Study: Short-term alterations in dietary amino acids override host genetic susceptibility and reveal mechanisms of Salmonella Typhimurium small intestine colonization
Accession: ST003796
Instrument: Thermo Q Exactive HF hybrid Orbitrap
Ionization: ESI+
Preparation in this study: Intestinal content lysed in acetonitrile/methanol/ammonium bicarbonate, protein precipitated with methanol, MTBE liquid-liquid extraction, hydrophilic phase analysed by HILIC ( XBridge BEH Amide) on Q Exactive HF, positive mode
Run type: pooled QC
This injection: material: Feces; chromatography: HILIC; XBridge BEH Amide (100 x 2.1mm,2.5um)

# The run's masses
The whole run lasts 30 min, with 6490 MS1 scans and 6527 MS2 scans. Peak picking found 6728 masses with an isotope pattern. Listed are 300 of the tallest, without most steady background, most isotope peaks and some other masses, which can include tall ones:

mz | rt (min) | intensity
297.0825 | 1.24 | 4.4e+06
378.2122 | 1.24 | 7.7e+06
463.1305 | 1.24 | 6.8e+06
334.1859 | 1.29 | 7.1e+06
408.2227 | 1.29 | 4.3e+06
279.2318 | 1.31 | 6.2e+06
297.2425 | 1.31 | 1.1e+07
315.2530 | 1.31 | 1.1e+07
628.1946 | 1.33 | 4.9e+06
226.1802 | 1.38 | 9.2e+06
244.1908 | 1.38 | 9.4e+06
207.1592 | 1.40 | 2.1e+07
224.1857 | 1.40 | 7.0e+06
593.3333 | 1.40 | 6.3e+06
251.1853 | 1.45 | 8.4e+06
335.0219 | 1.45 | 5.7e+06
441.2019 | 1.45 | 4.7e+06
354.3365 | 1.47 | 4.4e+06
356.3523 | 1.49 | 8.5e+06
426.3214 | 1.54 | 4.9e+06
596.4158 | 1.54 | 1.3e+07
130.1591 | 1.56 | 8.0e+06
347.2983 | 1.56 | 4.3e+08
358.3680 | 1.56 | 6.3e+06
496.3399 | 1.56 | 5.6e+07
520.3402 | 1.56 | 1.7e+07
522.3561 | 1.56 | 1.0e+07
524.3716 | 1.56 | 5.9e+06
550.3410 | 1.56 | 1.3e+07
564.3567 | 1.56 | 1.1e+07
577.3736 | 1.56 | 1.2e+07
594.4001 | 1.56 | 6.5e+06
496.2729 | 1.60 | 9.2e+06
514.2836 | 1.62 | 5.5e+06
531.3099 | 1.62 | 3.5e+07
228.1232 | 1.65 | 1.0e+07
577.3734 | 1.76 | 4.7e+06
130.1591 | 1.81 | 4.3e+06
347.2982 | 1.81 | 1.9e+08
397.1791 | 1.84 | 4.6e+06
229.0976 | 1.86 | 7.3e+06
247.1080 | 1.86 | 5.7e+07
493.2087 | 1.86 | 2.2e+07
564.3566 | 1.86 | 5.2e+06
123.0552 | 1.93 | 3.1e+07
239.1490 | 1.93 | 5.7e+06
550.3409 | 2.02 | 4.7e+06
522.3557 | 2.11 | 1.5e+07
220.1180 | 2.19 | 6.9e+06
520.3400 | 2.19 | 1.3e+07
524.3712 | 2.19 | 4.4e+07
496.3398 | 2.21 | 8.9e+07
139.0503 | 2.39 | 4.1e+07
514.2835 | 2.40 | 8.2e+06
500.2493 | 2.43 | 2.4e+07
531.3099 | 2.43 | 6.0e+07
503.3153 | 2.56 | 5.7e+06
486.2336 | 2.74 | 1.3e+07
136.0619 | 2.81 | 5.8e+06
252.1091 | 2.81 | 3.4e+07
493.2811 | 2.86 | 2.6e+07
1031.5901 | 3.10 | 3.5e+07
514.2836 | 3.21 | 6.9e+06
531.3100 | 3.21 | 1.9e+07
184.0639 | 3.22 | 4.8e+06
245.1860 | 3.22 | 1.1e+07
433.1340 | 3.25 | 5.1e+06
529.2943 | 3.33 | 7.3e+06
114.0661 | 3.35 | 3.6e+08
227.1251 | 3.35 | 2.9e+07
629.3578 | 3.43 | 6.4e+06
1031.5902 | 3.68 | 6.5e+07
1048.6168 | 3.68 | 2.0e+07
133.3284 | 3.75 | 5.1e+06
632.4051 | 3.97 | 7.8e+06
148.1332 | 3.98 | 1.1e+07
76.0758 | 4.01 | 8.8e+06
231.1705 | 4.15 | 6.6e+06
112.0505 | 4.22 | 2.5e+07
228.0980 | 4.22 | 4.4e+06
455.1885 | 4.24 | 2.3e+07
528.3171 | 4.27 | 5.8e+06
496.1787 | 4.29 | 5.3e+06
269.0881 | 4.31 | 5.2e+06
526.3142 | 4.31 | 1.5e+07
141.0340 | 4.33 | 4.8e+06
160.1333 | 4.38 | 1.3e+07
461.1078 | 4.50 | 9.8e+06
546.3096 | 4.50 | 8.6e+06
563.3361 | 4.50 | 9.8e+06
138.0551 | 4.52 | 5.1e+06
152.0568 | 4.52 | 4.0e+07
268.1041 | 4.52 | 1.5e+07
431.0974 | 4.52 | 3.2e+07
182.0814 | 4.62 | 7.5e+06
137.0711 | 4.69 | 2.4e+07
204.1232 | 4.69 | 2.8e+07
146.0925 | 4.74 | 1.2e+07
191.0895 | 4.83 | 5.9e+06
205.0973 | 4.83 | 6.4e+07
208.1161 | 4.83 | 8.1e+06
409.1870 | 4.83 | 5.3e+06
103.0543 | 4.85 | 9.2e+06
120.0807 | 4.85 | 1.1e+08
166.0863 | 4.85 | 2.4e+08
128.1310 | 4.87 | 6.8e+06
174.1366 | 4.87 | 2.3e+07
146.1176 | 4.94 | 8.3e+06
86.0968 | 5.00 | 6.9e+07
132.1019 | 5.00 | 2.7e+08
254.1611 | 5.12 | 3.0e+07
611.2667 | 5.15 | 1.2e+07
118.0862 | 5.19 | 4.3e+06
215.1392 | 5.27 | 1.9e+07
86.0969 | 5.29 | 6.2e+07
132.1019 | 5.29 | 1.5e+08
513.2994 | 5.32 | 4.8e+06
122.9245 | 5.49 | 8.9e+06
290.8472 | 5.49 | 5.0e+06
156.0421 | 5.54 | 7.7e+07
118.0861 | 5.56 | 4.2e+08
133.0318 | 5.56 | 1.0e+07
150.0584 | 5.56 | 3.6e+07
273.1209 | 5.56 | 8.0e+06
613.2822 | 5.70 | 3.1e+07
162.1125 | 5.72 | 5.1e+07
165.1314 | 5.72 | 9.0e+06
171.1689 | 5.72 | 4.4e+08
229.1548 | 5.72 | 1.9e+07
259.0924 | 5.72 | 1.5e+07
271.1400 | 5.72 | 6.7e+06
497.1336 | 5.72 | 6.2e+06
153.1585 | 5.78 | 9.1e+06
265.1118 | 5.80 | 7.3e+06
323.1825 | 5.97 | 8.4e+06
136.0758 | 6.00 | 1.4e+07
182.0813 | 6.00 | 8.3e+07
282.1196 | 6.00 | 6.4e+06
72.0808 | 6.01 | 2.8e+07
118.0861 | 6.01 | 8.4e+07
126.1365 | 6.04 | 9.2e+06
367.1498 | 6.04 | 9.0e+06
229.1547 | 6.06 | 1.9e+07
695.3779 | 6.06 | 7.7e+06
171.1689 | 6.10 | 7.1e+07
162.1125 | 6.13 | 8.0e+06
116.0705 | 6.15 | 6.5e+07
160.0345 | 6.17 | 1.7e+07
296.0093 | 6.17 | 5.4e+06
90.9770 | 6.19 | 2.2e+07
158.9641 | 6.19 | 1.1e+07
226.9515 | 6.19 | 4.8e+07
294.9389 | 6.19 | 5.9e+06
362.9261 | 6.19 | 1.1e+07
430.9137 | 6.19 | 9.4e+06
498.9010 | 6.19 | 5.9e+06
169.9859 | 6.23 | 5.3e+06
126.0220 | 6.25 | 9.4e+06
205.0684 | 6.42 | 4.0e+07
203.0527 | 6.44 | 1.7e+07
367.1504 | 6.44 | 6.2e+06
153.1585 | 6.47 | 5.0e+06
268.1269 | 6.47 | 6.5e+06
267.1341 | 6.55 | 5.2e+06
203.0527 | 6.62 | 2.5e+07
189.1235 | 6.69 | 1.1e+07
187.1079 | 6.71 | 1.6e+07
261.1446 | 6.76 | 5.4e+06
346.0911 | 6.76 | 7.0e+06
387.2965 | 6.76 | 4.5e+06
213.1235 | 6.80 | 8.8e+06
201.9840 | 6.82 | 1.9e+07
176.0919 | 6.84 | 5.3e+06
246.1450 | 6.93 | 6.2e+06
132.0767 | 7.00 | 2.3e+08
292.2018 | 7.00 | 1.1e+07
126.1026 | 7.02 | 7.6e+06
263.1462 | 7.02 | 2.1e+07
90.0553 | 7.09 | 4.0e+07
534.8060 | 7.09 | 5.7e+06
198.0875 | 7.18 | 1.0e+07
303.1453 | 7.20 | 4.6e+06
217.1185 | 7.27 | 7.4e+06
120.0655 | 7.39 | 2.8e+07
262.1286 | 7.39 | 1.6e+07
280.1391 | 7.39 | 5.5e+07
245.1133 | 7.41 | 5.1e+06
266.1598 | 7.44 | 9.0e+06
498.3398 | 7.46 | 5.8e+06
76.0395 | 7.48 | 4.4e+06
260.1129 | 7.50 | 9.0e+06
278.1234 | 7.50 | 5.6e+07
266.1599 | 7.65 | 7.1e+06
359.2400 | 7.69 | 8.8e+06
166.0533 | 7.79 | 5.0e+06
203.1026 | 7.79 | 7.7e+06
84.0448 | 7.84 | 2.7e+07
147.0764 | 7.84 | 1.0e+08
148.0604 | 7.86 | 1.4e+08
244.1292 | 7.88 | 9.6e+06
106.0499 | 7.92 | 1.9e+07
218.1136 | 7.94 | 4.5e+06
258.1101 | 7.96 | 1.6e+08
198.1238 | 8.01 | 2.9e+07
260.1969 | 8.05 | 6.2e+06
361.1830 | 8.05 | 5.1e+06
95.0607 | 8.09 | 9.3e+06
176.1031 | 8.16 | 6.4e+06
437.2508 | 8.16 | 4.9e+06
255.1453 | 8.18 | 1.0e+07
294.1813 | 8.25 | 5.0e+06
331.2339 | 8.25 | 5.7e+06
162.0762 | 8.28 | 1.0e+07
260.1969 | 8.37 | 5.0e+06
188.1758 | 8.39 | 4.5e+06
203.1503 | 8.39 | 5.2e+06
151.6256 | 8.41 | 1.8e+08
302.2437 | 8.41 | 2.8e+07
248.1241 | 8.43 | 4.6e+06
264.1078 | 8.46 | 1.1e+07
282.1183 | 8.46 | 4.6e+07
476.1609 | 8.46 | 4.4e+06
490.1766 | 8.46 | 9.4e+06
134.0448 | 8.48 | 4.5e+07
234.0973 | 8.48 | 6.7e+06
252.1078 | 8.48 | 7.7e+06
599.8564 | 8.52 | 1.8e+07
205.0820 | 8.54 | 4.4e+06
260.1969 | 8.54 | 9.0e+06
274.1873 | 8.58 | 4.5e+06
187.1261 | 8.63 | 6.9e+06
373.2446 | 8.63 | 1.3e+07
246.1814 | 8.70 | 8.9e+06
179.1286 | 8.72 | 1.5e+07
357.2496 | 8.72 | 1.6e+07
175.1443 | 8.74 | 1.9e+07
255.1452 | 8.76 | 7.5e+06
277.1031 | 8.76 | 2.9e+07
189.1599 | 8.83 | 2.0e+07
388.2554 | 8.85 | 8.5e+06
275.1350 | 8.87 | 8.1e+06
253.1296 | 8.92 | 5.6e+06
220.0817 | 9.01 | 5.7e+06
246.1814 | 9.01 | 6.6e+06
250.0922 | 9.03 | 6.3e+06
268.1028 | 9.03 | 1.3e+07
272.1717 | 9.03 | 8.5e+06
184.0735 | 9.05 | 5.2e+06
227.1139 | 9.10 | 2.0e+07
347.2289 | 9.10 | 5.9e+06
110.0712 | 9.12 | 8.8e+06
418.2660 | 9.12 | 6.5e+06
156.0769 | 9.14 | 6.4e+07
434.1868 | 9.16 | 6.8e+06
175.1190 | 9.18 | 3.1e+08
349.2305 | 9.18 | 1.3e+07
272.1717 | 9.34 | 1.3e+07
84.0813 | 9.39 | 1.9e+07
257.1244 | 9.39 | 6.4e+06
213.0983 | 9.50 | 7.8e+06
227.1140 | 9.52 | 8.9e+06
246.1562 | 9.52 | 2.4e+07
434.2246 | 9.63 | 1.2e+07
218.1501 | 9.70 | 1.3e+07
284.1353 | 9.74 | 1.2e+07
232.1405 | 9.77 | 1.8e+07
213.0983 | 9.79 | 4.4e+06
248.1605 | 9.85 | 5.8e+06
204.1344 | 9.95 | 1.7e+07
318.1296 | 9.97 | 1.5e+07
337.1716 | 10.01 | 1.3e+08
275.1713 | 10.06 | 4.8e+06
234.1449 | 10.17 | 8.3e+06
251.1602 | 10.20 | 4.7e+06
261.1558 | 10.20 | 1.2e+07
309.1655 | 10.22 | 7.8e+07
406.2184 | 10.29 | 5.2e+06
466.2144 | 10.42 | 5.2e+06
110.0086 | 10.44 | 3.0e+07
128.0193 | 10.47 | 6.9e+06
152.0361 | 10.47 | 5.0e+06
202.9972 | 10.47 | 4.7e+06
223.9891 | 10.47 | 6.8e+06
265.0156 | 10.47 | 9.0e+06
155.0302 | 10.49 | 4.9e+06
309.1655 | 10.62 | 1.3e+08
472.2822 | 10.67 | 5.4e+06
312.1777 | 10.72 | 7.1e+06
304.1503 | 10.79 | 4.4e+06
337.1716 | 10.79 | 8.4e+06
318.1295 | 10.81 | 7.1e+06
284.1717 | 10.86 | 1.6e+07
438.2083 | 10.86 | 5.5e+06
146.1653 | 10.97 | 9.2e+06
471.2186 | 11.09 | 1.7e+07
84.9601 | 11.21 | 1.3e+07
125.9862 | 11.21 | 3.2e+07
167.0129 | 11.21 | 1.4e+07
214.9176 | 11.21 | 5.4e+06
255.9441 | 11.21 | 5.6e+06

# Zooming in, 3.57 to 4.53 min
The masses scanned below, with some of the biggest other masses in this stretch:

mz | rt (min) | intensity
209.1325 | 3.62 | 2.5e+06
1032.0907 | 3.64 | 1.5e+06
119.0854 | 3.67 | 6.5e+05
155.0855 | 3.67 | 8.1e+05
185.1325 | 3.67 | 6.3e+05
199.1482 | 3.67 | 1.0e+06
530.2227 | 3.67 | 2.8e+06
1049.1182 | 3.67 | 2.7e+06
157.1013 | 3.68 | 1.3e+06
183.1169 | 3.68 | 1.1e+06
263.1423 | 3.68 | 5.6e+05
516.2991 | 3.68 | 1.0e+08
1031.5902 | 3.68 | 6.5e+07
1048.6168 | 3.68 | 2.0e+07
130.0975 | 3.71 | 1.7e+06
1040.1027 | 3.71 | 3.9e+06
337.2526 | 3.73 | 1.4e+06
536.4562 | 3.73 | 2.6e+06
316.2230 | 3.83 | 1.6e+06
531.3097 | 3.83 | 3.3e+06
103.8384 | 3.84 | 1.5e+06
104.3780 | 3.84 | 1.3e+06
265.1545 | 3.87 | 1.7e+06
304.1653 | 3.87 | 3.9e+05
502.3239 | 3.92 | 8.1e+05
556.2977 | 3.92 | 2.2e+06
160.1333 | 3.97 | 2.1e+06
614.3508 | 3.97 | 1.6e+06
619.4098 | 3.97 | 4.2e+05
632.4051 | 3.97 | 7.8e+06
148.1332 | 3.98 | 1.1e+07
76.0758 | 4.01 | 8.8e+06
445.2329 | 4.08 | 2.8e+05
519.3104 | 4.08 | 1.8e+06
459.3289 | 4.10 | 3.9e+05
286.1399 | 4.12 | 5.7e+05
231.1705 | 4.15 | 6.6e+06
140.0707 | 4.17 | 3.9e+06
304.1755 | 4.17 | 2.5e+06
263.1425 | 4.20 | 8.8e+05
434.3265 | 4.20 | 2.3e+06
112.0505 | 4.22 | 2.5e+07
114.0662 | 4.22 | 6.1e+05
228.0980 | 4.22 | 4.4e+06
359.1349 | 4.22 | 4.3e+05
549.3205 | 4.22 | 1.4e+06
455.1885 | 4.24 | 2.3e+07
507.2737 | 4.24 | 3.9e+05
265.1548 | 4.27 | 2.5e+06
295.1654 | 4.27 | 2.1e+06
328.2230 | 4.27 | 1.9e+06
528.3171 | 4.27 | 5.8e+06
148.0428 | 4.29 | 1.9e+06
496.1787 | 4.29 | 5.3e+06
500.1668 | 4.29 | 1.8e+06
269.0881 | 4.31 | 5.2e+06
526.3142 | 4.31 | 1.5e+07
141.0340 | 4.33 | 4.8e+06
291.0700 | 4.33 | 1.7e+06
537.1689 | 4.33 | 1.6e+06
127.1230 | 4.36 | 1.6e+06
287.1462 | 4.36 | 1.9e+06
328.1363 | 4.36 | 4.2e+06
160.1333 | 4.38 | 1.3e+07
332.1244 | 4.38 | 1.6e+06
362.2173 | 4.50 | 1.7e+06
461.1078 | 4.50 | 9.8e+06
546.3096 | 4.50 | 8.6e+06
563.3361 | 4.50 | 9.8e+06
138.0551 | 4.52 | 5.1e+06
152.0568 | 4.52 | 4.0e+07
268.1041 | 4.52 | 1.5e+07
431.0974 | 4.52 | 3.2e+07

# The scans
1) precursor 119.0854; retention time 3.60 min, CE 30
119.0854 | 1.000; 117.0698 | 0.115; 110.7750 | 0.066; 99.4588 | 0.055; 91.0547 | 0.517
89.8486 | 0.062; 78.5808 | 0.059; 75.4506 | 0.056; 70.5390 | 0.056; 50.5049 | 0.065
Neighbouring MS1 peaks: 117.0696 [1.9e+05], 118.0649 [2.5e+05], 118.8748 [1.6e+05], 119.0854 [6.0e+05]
Composition C9H11+; not identified further.

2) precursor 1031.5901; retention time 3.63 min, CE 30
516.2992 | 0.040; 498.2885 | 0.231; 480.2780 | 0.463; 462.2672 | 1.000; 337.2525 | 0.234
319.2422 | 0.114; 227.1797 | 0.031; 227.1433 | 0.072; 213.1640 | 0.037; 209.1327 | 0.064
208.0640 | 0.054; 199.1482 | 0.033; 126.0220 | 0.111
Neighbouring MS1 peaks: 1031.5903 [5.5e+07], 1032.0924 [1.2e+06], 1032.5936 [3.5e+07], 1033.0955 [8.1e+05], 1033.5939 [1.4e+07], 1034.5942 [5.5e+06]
Composition C52H91N2O14S2+; not identified further. Confidence 1.00.
Peak assignments:
- 126.0220 C2H8NO3S+
- 208.0640 C7H14NO4S+
- 227.1433 C16H19O+
- 462.2672 C26H40NO4S+
- 480.2780 C26H42NO5S+
- 498.2885 C26H44NO6S+

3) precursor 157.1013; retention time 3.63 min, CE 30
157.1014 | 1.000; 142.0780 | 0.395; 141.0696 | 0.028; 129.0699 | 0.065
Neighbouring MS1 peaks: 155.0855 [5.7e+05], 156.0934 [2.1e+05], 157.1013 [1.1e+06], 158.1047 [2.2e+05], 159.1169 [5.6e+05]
Composition C12H13+; not identified further. Confidence 1.00.
Peak assignments:
- 129.0699 C10H9+ (C2H4 lost)
- 141.0696 C11H9+ (CH4 lost)
- 142.0780 C11H10+•
- 157.1014 C12H13+ precursor

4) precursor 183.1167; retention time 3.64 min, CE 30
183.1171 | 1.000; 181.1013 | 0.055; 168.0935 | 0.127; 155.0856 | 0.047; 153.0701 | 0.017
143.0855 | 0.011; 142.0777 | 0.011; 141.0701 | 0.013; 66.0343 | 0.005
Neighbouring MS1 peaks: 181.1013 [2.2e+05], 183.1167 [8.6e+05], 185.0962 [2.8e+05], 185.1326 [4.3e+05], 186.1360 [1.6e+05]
Composition C14H15+; not identified further. Confidence 1.00.
Peak assignments:
- 141.0701 C11H9+ (C3H6 lost)
- 143.0855 C11H11+ (C3H4 lost)
- 153.0701 C12H9+ (C2H6 lost)
- 155.0856 C12H11+ (C2H4 lost)
- 168.0935 C13H12+•
- 183.1171 C14H15+ precursor

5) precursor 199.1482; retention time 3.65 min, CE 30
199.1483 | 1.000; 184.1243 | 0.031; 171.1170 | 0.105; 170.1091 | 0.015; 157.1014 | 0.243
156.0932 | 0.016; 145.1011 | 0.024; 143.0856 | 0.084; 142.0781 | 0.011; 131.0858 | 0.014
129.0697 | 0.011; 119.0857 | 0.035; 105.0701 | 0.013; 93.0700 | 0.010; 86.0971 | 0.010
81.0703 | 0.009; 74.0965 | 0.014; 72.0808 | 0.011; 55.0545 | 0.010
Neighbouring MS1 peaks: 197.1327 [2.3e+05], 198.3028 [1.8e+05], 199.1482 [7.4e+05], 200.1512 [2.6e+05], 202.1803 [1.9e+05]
Composition C15H19+; not identified further. Confidence 1.00.
Peak assignments:
- 55.0545 C4H7+
- 93.0700 C7H9+
- 105.0701 C8H9+ (C7H10 lost)
- 119.0857 C9H11+ (C6H8 lost)
- 129.0697 C10H9+ (C5H10 lost)
- 131.0858 C10H11+ (C5H8 lost)
- 143.0856 C11H11+ (C4H8 lost)
- 145.1011 C11H13+ (C4H6 lost)
- 157.1014 C12H13+ (C3H6 lost)
- 171.1170 C13H15+ (C2H4 lost)
- 184.1243 C14H16+•
- 199.1483 C15H19+ precursor

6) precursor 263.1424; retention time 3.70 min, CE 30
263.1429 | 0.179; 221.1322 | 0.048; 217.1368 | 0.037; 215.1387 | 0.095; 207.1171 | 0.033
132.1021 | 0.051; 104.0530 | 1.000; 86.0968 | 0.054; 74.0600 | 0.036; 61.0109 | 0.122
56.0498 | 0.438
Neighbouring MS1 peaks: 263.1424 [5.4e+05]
Likely formula C11H22N2O3S ([M+H]+, ion C11H23N2O3S+). Confidence 1.00.
Possible structures for C11H22N2O3S [M+H]+ (probability):
- methionylisoleucine, CCC(C)C(NC(=O)C(N)CCSC)C(=O)O 0.42
- Met-Leu, CSCCC(N)C(=O)NC(CC(C)C)C(=O)O 0.17
- other 0.41
Peak assignments:
- 56.0498 C3H6N+
- 61.0109 C2H5S+
- 86.0968 C5H12N+
- 104.0530 C4H10NS+
- 132.1021 C6H14NO2+
- 215.1387 C10H19N2O3+ (CH4S lost)
- 221.1322 C9H21N2O2S+ (C2H2O lost)
- 263.1429 C11H23N2O3S+ precursor

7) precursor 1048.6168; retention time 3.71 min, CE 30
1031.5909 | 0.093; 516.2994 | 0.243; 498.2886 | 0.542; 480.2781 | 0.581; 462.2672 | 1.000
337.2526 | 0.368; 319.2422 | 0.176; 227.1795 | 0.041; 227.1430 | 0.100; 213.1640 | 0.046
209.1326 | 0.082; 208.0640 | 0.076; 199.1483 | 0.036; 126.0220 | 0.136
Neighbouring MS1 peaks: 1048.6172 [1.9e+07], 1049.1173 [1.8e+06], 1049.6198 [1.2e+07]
Composition C52H94N3O14S2+; not identified further. This ion alone may not settle the call. Confidence 0.98.
Peak assignments:
- 126.0220 C2H8NO3S+
- 208.0640 C7H14NO4S+
- 213.1640 C16H21+
- 227.1430 C16H19O+
- 227.1795 C17H23+
- 480.2781 C26H42NO5S+
- 498.2886 C26H44NO6S+
- 516.2994 C26H46NO7S+
- 1031.5909 C52H91N2O14S2+ (NH3 lost)

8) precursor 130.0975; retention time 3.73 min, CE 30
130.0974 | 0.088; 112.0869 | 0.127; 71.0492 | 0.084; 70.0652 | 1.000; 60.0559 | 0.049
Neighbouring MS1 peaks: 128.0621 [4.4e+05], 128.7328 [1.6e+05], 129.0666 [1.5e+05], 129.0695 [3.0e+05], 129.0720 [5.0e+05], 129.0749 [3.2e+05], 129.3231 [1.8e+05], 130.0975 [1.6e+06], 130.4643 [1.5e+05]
Likely formula C5H11N3O ([M+H]+, ion C5H12N3O+). Confidence 0.88.
Possible structures for C5H11N3O [M+H]+ (probability):
- 4-guanidinobutanal, N=C(N)NCCCC=O 0.21
- 2-hydroxypyrrolidine-1-carboximidamide, N=C(N)N1CCCC1O 0.15
- other 0.64
Peak assignments:
- 70.0652 C4H8N+ (CH4N2O lost)
- 71.0492 C4H7O+ (CH5N3 lost)
- 112.0869 C5H10N3+ (H2O lost)
- 130.0974 C5H12N3O+ precursor

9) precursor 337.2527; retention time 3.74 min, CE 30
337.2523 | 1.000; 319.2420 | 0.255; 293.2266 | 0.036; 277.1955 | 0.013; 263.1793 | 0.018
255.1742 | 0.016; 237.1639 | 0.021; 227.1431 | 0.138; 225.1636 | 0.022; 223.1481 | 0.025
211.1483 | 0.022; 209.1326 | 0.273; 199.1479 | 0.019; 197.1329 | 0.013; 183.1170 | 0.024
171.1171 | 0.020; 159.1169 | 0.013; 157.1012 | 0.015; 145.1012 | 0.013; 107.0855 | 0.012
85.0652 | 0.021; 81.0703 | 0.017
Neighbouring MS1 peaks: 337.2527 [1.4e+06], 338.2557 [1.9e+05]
Comes out with scan 2, which has this ion among its fragments, so it may be a piece broken off in the ion source. Without that clue: Ion formula probably C24H33O+. Confidence 0.84.
Peak assignments:
- 81.0703 C6H9+
- 85.0652 C5H9O+
- 107.0855 C8H11+
- 145.1012 C11H13+
- 157.1012 C12H13+
- 159.1169 C12H15+
- 171.1171 C13H15+
- 183.1170 C14H15+
- 197.1329 C15H17+
- 199.1479 C15H19+
- 209.1326 C16H17+
- 211.1483 C16H19+
- 223.1481 C17H19+
- 225.1636 C17H21+
- 227.1431 C16H19O+
- 237.1639 C18H21+
- 255.1742 C18H23O+ (C6H10 lost)
- 263.1793 C20H23+ (C4H10O lost)
- 277.1955 C21H25+ (C3H8O lost)
- 293.2266 C22H29+ (C2H4O lost)
- 319.2420 C24H31+ (H2O lost)
- 337.2523 C24H33O+ precursor

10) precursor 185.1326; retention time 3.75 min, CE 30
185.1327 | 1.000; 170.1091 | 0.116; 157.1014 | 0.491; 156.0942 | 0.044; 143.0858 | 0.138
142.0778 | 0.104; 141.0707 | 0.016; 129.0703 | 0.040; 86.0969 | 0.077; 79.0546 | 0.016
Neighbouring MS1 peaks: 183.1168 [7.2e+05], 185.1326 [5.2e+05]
Formula only (level 4): ion C14H17+; adduct uncertain.
Peak assignments:
- 129.0703 C10H9+ (C4H8 lost)
- 142.0778 C11H10+•
- 143.0858 C11H11+ (C3H6 lost)
- 157.1014 C12H13+ (C2H4 lost)
- 170.1091 C13H14+•
- 185.1327 C14H17+ precursor

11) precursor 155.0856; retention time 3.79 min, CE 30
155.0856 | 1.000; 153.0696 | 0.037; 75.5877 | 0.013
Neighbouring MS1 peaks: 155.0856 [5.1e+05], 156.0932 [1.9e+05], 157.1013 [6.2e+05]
Appears at about the same time as scan 4, which has this ion among its fragments, so it may be a piece formed before the scan. Going by this scan only: Composition C12H11+; not identified further. A better scan would help confirm this.

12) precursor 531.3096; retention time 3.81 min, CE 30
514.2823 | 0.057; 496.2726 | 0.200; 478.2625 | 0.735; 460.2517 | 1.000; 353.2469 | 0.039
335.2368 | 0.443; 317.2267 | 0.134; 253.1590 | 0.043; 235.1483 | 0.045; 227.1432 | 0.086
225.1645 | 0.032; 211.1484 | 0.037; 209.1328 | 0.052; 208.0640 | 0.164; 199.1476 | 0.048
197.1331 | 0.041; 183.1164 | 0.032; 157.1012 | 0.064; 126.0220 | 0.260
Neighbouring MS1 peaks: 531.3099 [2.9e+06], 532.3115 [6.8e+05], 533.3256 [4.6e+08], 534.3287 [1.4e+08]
Likely formula C26H43NO7S ([M+NH4]+, ion C26H47N2O7S+). Confidence 0.98.
Possible structures for C26H43NO7S [M+NH4]+ (probability):
- 7-oxo-taurodeoxycholate, CC(CCC(=O)NCCS(=O)(=O)O)C1CCC2C3C(=O)CC4CC(O)CCC4(C)C3CC(O)C12C 0.44
- other 0.56
Peak assignments:
- 126.0220 C2H8NO3S+
- 157.1012 C12H13+
- 197.1331 C15H17+
- 199.1476 C15H19+
- 208.0640 C7H14NO4S+
- 227.1432 C16H19O+
- 460.2517 C26H38NO4S+
- 478.2625 C26H40NO5S+ (2 H2O + NH3 lost)
- 496.2726 C26H42NO6S+ (H2O + NH3 lost)
- 514.2823 C26H44NO7S+ (NH3 lost)

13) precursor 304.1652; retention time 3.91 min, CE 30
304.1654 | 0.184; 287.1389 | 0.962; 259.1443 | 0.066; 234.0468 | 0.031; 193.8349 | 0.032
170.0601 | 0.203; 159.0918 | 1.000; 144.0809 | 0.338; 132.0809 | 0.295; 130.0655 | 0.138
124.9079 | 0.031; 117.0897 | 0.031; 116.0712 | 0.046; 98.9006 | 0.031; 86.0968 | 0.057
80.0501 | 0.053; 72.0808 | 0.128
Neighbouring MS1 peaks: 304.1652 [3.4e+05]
[M+H]+ of C16H21N3O3; probably tryptophylvaline, CC(C)C(NC(=O)C(N)Cc1c[nH]c2ccccc12)C(=O)O or a near isomer. Confidence 0.74.
Peak assignments:
- 72.0808 C4H10N+
- 80.0501 C5H6N+
- 86.0968 C5H12N+
- 116.0712 C5H10NO2+
- 130.0655 C9H8N+
- 132.0809 C9H10N+
- 144.0809 C10H10N+
- 159.0918 C10H11N2+
- 170.0601 C11H8NO+
- 259.1443 C15H19N2O2+ (CH3NO lost)
- 287.1389 C16H19N2O3+ (NH3 lost)
- 304.1654 C16H22N3O3+ precursor

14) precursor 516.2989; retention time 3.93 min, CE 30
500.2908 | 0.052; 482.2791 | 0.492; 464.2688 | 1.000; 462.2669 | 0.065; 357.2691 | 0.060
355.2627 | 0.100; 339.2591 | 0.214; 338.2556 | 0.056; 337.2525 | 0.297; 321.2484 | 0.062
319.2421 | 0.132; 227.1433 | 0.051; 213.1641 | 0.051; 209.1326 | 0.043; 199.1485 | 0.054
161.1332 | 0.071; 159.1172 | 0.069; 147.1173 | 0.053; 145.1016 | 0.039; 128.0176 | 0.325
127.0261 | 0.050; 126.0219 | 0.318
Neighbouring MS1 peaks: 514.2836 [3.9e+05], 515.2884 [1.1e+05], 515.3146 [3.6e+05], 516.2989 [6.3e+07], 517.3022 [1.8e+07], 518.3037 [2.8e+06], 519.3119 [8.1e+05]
[M+H]+ of C26H45NO7S; probably taurohyocholic acid, CC(CCC(=O)NCCS(=O)(=O)O)C1CCC2C3C(O)C(O)C4CC(O)CCC4(C)C3CCC12C or a near isomer. Confidence 0.75.
Possible structures for C26H45NO7S [M+H]+ (probability):
- taurohyocholic acid, CC(CCC(=O)NCCS(=O)(=O)O)C1CCC2C3C(O)C(O)C4CC(O)CCC4(C)C3CCC12C 0.08
- CC(CCC(=O)NCCS(=O)(=O)O)C1CCC2C3(O)CCC4CC(O)CCC4(C)C3CC(O)C12C 0.08
- other 0.84
Peak assignments:
- 126.0219 C2H8NO3S+
- 147.1173 C11H15+
- 159.1172 C12H15+
- 161.1332 C12H17+
- 199.1485 C15H19+
- 209.1326 C16H17+
- 213.1641 C16H21+
- 227.1433 C16H19O+
- 319.2421 C24H31+
- 337.2525 C24H33O+
- 355.2627 C24H35O2+
- 462.2669 C26H40NO4S+ (3 H2O lost)
- 464.2688 C22H42NO7S+ (C4H4 lost)

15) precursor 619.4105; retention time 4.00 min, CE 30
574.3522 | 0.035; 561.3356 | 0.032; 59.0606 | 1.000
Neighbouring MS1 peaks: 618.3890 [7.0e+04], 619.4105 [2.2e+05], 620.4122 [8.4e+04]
By mass alone: 59.0606 C2H7N2+. Tentative formulas, best first: C38H55N2O5+ 0.68.

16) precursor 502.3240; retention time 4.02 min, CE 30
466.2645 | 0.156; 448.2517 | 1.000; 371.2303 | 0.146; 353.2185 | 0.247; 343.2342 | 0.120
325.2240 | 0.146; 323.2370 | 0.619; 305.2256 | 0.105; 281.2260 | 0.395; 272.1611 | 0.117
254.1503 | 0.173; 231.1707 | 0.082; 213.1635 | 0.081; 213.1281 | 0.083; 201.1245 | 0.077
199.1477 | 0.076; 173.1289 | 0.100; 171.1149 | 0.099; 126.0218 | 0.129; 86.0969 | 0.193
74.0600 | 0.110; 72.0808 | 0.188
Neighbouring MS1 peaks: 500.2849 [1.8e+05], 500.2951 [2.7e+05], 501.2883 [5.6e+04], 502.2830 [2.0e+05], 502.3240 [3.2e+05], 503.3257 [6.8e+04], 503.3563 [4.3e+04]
Likely formula C23H43N5O7 ([M+H]+, ion C23H44N5O7+). Confidence 0.96.
Peak assignments:
- 72.0808 C4H10N+
- 74.0600 C3H8NO+
- 86.0969 C5H12N+
- 173.1289 C8H17N2O2+
- 199.1477 C15H19+
- 201.1245 C9H17N2O3+
- 213.1281 C15H17O+
- 213.1635 C16H21+
- 231.1707 C11H23N2O3+
- 254.1503 C12H20N3O3+
- 272.1611 C12H22N3O4+
- 325.2240 C16H29N4O3+
- 343.2342 C16H31N4O4+
- 353.2185 C17H29N4O4+
- 371.2303 C19H33NO6+•

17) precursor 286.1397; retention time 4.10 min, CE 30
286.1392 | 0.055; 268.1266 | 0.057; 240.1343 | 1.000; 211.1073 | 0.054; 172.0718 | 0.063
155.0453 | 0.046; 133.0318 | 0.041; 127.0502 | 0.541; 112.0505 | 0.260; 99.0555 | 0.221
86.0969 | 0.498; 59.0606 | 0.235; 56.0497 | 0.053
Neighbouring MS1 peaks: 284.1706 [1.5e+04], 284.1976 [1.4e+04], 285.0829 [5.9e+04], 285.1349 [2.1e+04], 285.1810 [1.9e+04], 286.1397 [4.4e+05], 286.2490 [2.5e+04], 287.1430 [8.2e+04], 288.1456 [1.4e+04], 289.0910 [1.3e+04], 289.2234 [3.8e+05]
Composition C12H20N3O5+; not identified further. A better scan would help confirm this. Confidence 0.96.
Peak assignments:
- 56.0497 C3H6N+
- 59.0606 C2H7N2+
- 86.0969 C5H12N+
- 99.0555 C4H7N2O+
- 112.0505 C4H6N3O+
- 127.0502 C5H7N2O2+
- 155.0453 C6H7N2O3+
- 172.0718 C6H10N3O3+
- 211.1073 C10H15N2O3+ (C2H5NO2 lost)
- 240.1343 C11H18N3O3+ (CH2O2 lost)
- 286.1392 C12H20N3O5+ precursor

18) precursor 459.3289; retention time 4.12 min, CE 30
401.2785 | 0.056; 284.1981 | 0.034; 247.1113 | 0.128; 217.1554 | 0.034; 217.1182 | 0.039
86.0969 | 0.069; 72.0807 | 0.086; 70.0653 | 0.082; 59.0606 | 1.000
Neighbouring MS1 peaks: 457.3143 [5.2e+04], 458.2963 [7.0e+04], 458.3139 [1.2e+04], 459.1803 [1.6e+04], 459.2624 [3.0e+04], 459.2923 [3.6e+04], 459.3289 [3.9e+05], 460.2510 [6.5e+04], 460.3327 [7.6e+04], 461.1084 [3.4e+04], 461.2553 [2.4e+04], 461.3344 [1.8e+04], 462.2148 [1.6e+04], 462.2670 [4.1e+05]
Tentative formulas, best first: C21H43N6O5+ 0.88. The first would be C21H42N6O5 as [M+H]+. Under C21H43N6O5+: peaks explained: 86.0969 C5H12N+, 72.0807 C4H10N+, 70.0653 C4H8N+, 59.0606 C2H7N2+.

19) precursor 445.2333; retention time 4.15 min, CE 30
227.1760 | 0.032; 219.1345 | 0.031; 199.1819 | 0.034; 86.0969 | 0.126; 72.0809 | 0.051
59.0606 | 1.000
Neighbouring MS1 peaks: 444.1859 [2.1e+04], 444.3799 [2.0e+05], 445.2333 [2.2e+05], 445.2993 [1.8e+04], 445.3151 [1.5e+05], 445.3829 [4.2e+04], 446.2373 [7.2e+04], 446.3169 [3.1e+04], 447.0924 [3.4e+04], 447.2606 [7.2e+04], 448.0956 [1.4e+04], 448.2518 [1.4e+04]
By mass alone: 86.0969 C5H12N+, 72.0809 C4H10N+, 59.0606 C2H7N2+.

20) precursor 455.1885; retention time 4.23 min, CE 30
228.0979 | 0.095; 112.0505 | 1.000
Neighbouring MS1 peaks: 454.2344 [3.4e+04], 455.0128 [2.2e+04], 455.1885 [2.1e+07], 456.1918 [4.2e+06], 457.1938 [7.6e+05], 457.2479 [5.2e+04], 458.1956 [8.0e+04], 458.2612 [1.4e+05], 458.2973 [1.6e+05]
Composition C18H27N6O8+; not identified further. Confidence 0.97.
Peak assignments:
- 112.0505 C4H6N3O+
- 228.0979 C9H14N3O4+

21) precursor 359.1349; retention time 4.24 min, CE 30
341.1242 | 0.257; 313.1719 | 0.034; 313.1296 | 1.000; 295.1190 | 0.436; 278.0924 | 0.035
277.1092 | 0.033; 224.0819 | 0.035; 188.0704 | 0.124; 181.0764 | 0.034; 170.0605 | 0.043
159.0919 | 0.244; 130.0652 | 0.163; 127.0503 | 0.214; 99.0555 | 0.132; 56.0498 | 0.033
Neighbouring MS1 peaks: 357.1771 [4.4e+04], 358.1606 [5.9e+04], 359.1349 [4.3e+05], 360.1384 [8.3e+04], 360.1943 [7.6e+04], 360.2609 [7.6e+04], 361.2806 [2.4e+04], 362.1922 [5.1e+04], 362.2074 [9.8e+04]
Likely formula C17H18N4O5 ([M+H]+, ion C17H19N4O5+). Confidence 0.89.
Possible structures for C17H18N4O5 [M+H]+ (probability):
- CN1CC(=O)N(CC(=O)NC(Cc2c[nH]c3ccccc23)C(=O)O)C1=O (in silico) 0.09
- CC1NC(=O)N(CC(=O)NC(Cc2c[nH]c3ccccc23)C(=O)O)C1=O (in silico) 0.03
- other 0.88
Peak assignments:
- 99.0555 C4H7N2O+
- 127.0503 C5H7N2O2+
- 130.0652 C9H8N+
- 159.0919 C10H11N2+
- 170.0605 C11H8NO+
- 188.0704 C11H10NO2+
- 295.1190 C16H15N4O2+ (CH2O2 + H2O lost)
- 313.1296 C16H17N4O3+ (CH2O2 lost)
- 341.1242 C17H17N4O4+ (H2O lost)

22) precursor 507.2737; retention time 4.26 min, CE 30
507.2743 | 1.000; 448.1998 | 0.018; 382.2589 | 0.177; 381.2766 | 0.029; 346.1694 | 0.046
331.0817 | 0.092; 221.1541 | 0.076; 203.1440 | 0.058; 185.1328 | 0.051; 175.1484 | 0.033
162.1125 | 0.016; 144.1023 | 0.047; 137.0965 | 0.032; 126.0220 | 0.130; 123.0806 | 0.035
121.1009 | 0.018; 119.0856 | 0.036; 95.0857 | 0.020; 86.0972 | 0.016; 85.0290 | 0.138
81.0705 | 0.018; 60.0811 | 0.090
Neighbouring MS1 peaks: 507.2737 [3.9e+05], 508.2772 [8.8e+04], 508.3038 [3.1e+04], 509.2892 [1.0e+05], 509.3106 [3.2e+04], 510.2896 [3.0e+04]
Likely formula C23H42N2O8S ([M+H]+, ion C23H43N2O8S+). Confidence 0.75.
Possible structures for C23H42N2O8S [M+H]+ (probability):
- C[N+](C)(C)CC(CC(=O)[O-])OC(=O)CCCCCCCC=CCCCC(=O)NCCS(=O)(=O)O (in silico) 0.11
- other 0.89
Peak assignments:
- 60.0811 C3H10N+
- 81.0705 C6H9+
- 85.0290 C4H5O2+
- 86.0972 C5H12N+
- 95.0857 C7H11+
- 119.0856 C9H11+
- 121.1009 C9H13+
- 123.0806 C8H11O+
- 126.0220 C2H8NO3S+
- 137.0965 C9H13O+
- 144.1023 C7H14NO2+
- 162.1125 C7H16NO3+
- 175.1484 C13H19+
- 185.1328 C14H17+
- 203.1440 C14H19O+
- 221.1541 C14H21O2+
- 346.1694 C16H28NO5S+
- 382.2589 C21H36NO5+
- 448.1998 C20H34NO8S+ (C3H9N lost)
- 507.2743 C23H43N2O8S+ precursor

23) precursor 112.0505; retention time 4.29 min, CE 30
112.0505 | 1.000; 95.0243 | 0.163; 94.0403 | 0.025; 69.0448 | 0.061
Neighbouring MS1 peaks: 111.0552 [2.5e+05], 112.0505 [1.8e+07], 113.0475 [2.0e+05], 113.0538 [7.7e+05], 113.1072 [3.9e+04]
Elutes with scan 20, whose fragments include this mass, so it may be a piece broken off in the ion source. From this scan alone: [M+H]+ of C4H5N3O; probably Cytosine, N=c1ccnc(O)[nH]1 or a near isomer. Confidence 0.74. Class: Diazines.
Possible structures for C4H5N3O [M+H]+ (probability):
- Cytosine, N=c1ccnc(O)[nH]1 0.22
- other 0.78
Peak assignments:
- 69.0448 C3H5N2+ (HNCO lost)
- 94.0403 C4H4N3+ (H2O lost)
- 95.0243 C4H3N2O+ (NH3 lost)
- 112.0505 C4H6N3O+ precursor

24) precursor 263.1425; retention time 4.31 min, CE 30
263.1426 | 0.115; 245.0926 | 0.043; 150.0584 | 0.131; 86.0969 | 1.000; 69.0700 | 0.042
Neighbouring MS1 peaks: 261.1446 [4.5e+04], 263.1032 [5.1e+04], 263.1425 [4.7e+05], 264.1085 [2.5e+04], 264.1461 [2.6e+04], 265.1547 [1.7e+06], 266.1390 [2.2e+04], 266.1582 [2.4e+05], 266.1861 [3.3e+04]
Likely formula C11H22N2O3S ([M+H]+, ion C11H23N2O3S+). Confidence 0.92.
Possible structures for C11H22N2O3S [M+H]+ (probability):
- Leu-met, CSCCC(NC(=O)C(N)CC(C)C)C(=O)O 0.17
- H-Ile-Met-OH, CCC(C)C(N)C(=O)NC(CCSC)C(=O)O 0.07
- other 0.76
Peak assignments:
- 69.0700 C5H9+
- 86.0969 C5H12N+
- 150.0584 C5H12NO2S+
- 263.1426 C11H23N2O3S+ precursor

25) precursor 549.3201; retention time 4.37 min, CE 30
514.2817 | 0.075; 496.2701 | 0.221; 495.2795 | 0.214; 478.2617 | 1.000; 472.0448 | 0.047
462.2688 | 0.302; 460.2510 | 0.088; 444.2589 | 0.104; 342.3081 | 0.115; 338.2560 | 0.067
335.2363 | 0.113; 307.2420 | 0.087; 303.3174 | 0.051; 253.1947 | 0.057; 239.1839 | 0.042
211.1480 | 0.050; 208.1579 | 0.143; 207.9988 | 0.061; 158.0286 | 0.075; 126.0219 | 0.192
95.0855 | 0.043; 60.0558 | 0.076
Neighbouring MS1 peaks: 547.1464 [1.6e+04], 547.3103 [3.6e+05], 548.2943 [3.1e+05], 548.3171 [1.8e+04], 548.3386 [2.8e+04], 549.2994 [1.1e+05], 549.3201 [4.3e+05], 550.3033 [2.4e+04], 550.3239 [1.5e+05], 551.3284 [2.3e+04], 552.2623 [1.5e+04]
Ion formula probably C26H49N2O8S+. This ion alone may not settle the call. Confidence 0.78.
Peak assignments:
- 95.0855 C7H11+
- 126.0219 C2H8NO3S+
- 208.1579 C12H20N2O+•
- 211.1480 C16H19+
- 239.1839 C15H27S+
- 253.1947 C19H25+
- 444.2589 C22H38NO8+
- 460.2510 C26H38NO4S+
- 478.2617 C26H40NO5S+

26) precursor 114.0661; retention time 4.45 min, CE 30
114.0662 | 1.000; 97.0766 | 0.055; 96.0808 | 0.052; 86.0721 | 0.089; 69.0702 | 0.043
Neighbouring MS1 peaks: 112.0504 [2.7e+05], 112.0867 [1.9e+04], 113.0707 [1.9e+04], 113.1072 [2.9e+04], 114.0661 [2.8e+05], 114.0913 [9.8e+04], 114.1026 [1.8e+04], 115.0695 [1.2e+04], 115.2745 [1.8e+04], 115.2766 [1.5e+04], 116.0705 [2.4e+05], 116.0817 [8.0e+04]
Ion formula probably C4H8N3O+.

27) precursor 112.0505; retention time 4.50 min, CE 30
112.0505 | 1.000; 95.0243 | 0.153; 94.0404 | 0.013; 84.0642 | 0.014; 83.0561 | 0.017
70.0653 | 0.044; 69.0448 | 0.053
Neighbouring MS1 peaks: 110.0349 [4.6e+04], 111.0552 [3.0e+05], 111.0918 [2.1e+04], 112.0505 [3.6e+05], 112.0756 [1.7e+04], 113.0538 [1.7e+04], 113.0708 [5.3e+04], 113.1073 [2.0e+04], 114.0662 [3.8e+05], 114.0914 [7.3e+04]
This mass peaks at the same time as that of scan 20, whose fragments include this mass, so it may be a piece broken off in the ion source. Going by this scan only: Likely Cytosine, N=c1ccnc(O)[nH]1 (C4H5N3O, [M+H]+). Confidence 0.81.
Possible structures for C4H5N3O [M+H]+ (probability):
- Cytosine, N=c1ccnc(O)[nH]1 0.81
- other 0.19
Peak assignments:
- 69.0448 C3H5N2+ (HNCO lost)
- 94.0404 C4H4N3+ (H2O lost)
- 95.0243 C4H3N2O+ (NH3 lost)
- 112.0505 C4H6N3O+ precursor

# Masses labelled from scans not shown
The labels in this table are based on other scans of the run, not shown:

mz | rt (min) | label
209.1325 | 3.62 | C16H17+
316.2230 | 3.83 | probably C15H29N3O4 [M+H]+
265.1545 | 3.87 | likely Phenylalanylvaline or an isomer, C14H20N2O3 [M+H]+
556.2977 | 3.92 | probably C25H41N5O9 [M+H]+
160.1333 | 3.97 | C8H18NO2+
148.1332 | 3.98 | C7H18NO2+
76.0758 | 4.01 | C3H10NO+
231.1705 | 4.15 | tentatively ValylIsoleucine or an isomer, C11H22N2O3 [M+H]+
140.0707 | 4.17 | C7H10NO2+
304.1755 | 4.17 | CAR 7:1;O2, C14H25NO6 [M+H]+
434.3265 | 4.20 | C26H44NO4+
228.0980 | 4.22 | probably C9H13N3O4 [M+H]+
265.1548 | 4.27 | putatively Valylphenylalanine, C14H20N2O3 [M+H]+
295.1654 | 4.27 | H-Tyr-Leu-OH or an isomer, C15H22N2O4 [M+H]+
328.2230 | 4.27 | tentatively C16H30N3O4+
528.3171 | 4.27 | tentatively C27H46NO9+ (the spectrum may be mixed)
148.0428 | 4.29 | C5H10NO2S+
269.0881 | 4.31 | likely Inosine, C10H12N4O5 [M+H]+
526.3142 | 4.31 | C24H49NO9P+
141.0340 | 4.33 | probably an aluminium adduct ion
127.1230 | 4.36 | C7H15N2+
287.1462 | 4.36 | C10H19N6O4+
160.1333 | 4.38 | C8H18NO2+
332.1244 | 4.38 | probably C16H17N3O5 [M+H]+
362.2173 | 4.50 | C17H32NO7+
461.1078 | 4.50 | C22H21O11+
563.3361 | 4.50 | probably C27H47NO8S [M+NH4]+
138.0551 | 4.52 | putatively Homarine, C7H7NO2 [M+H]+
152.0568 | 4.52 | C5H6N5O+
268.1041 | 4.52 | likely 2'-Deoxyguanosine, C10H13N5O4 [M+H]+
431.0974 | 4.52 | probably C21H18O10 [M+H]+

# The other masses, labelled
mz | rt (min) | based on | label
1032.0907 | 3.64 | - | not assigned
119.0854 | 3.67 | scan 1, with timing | C9H11+, probably an in-source fragment of the molecule that gives 199.1482 (C15H19+)
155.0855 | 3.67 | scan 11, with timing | C12H11+, probably an in-source fragment of the molecule that gives 183.1169 (C14H15+)
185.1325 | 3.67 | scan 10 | C14H17+
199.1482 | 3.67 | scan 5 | C15H19+
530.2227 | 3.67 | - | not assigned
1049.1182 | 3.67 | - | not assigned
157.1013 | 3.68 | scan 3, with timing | C12H13+, probably an in-source fragment of the molecule that gives 199.1482 (C15H19+)
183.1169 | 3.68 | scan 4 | C14H15+
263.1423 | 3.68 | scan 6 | probably C11H22N2O3S [M+H]+
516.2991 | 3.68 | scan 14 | likely taurohyocholic acid or an isomer, C26H45NO7S [M+H]+
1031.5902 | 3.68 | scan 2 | C52H91N2O14S2+
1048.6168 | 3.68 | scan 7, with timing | probably [2M+NH4]+ of the molecule that gives 516.2991 (likely taurohyocholic acid or an isomer)
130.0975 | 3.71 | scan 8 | probably C5H11N3O [M+H]+
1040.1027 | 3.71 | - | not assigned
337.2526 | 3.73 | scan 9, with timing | C24H33O+, probably an in-source fragment of the molecule that gives 516.2991 (likely taurohyocholic acid or an isomer)
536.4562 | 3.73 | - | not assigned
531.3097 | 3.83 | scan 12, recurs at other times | probably C26H43NO7S [M+NH4]+ (perhaps background, or a peak's tail)
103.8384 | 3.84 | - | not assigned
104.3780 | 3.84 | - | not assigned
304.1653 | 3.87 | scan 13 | likely tryptophylvaline or an isomer, C16H21N3O3 [M+H]+
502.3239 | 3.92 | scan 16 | probably C23H43N5O7 [M+H]+
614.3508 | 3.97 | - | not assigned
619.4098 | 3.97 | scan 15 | not assigned
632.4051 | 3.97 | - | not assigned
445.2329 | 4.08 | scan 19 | not assigned
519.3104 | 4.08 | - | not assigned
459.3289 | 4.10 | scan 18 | not assigned
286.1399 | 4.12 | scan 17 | probably C12H20N3O5+
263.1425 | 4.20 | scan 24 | probably C11H22N2O3S [M+H]+
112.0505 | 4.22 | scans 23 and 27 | likely Cytosine or an isomer, C4H5N3O [M+H]+
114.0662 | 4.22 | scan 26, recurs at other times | tentatively C4H8N3O+ (perhaps background, or a peak's tail)
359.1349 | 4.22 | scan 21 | probably C17H18N4O5 [M+H]+
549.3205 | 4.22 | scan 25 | tentatively C26H49N2O8S+
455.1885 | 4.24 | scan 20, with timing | probably [2M+H]+ of the molecule that gives 228.0980 (C9H13N3O4)
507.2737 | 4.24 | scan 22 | probably C23H42N2O8S [M+H]+
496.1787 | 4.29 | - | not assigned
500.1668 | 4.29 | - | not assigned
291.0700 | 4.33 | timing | probably [M+Na]+ of the molecule that gives 269.0881 (likely Inosine)
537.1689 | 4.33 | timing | probably [2M+H]+ of the molecule that gives 269.0881 (likely Inosine)
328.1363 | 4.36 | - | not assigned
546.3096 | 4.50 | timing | probably [M+H]+ of the molecule that gives 563.3361 (C27H47NO8S)

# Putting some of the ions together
- At 3.68 min, 3 masses probably come from one molecule, likely taurohyocholic acid or an isomer (C26H45NO7S): 516.2991 [M+H]+, 1048.6168 [2M+NH4]+ and 337.2526 fragment.
- At 4.22 min, 2 masses probably come from one molecule, C9H13N3O4: 228.0980 [M+H]+ and 455.1885 [2M+H]+.
- At 4.31 min, 3 masses probably come from one molecule, likely Inosine (C10H12N4O5): 269.0881 [M+H]+, 291.0700 [M+Na]+ and 537.1689 [2M+H]+.
- At 4.50 min, 2 masses probably come from one molecule, C27H47NO8S: 563.3361 [M+NH4]+ and 546.3096 [M+H]+.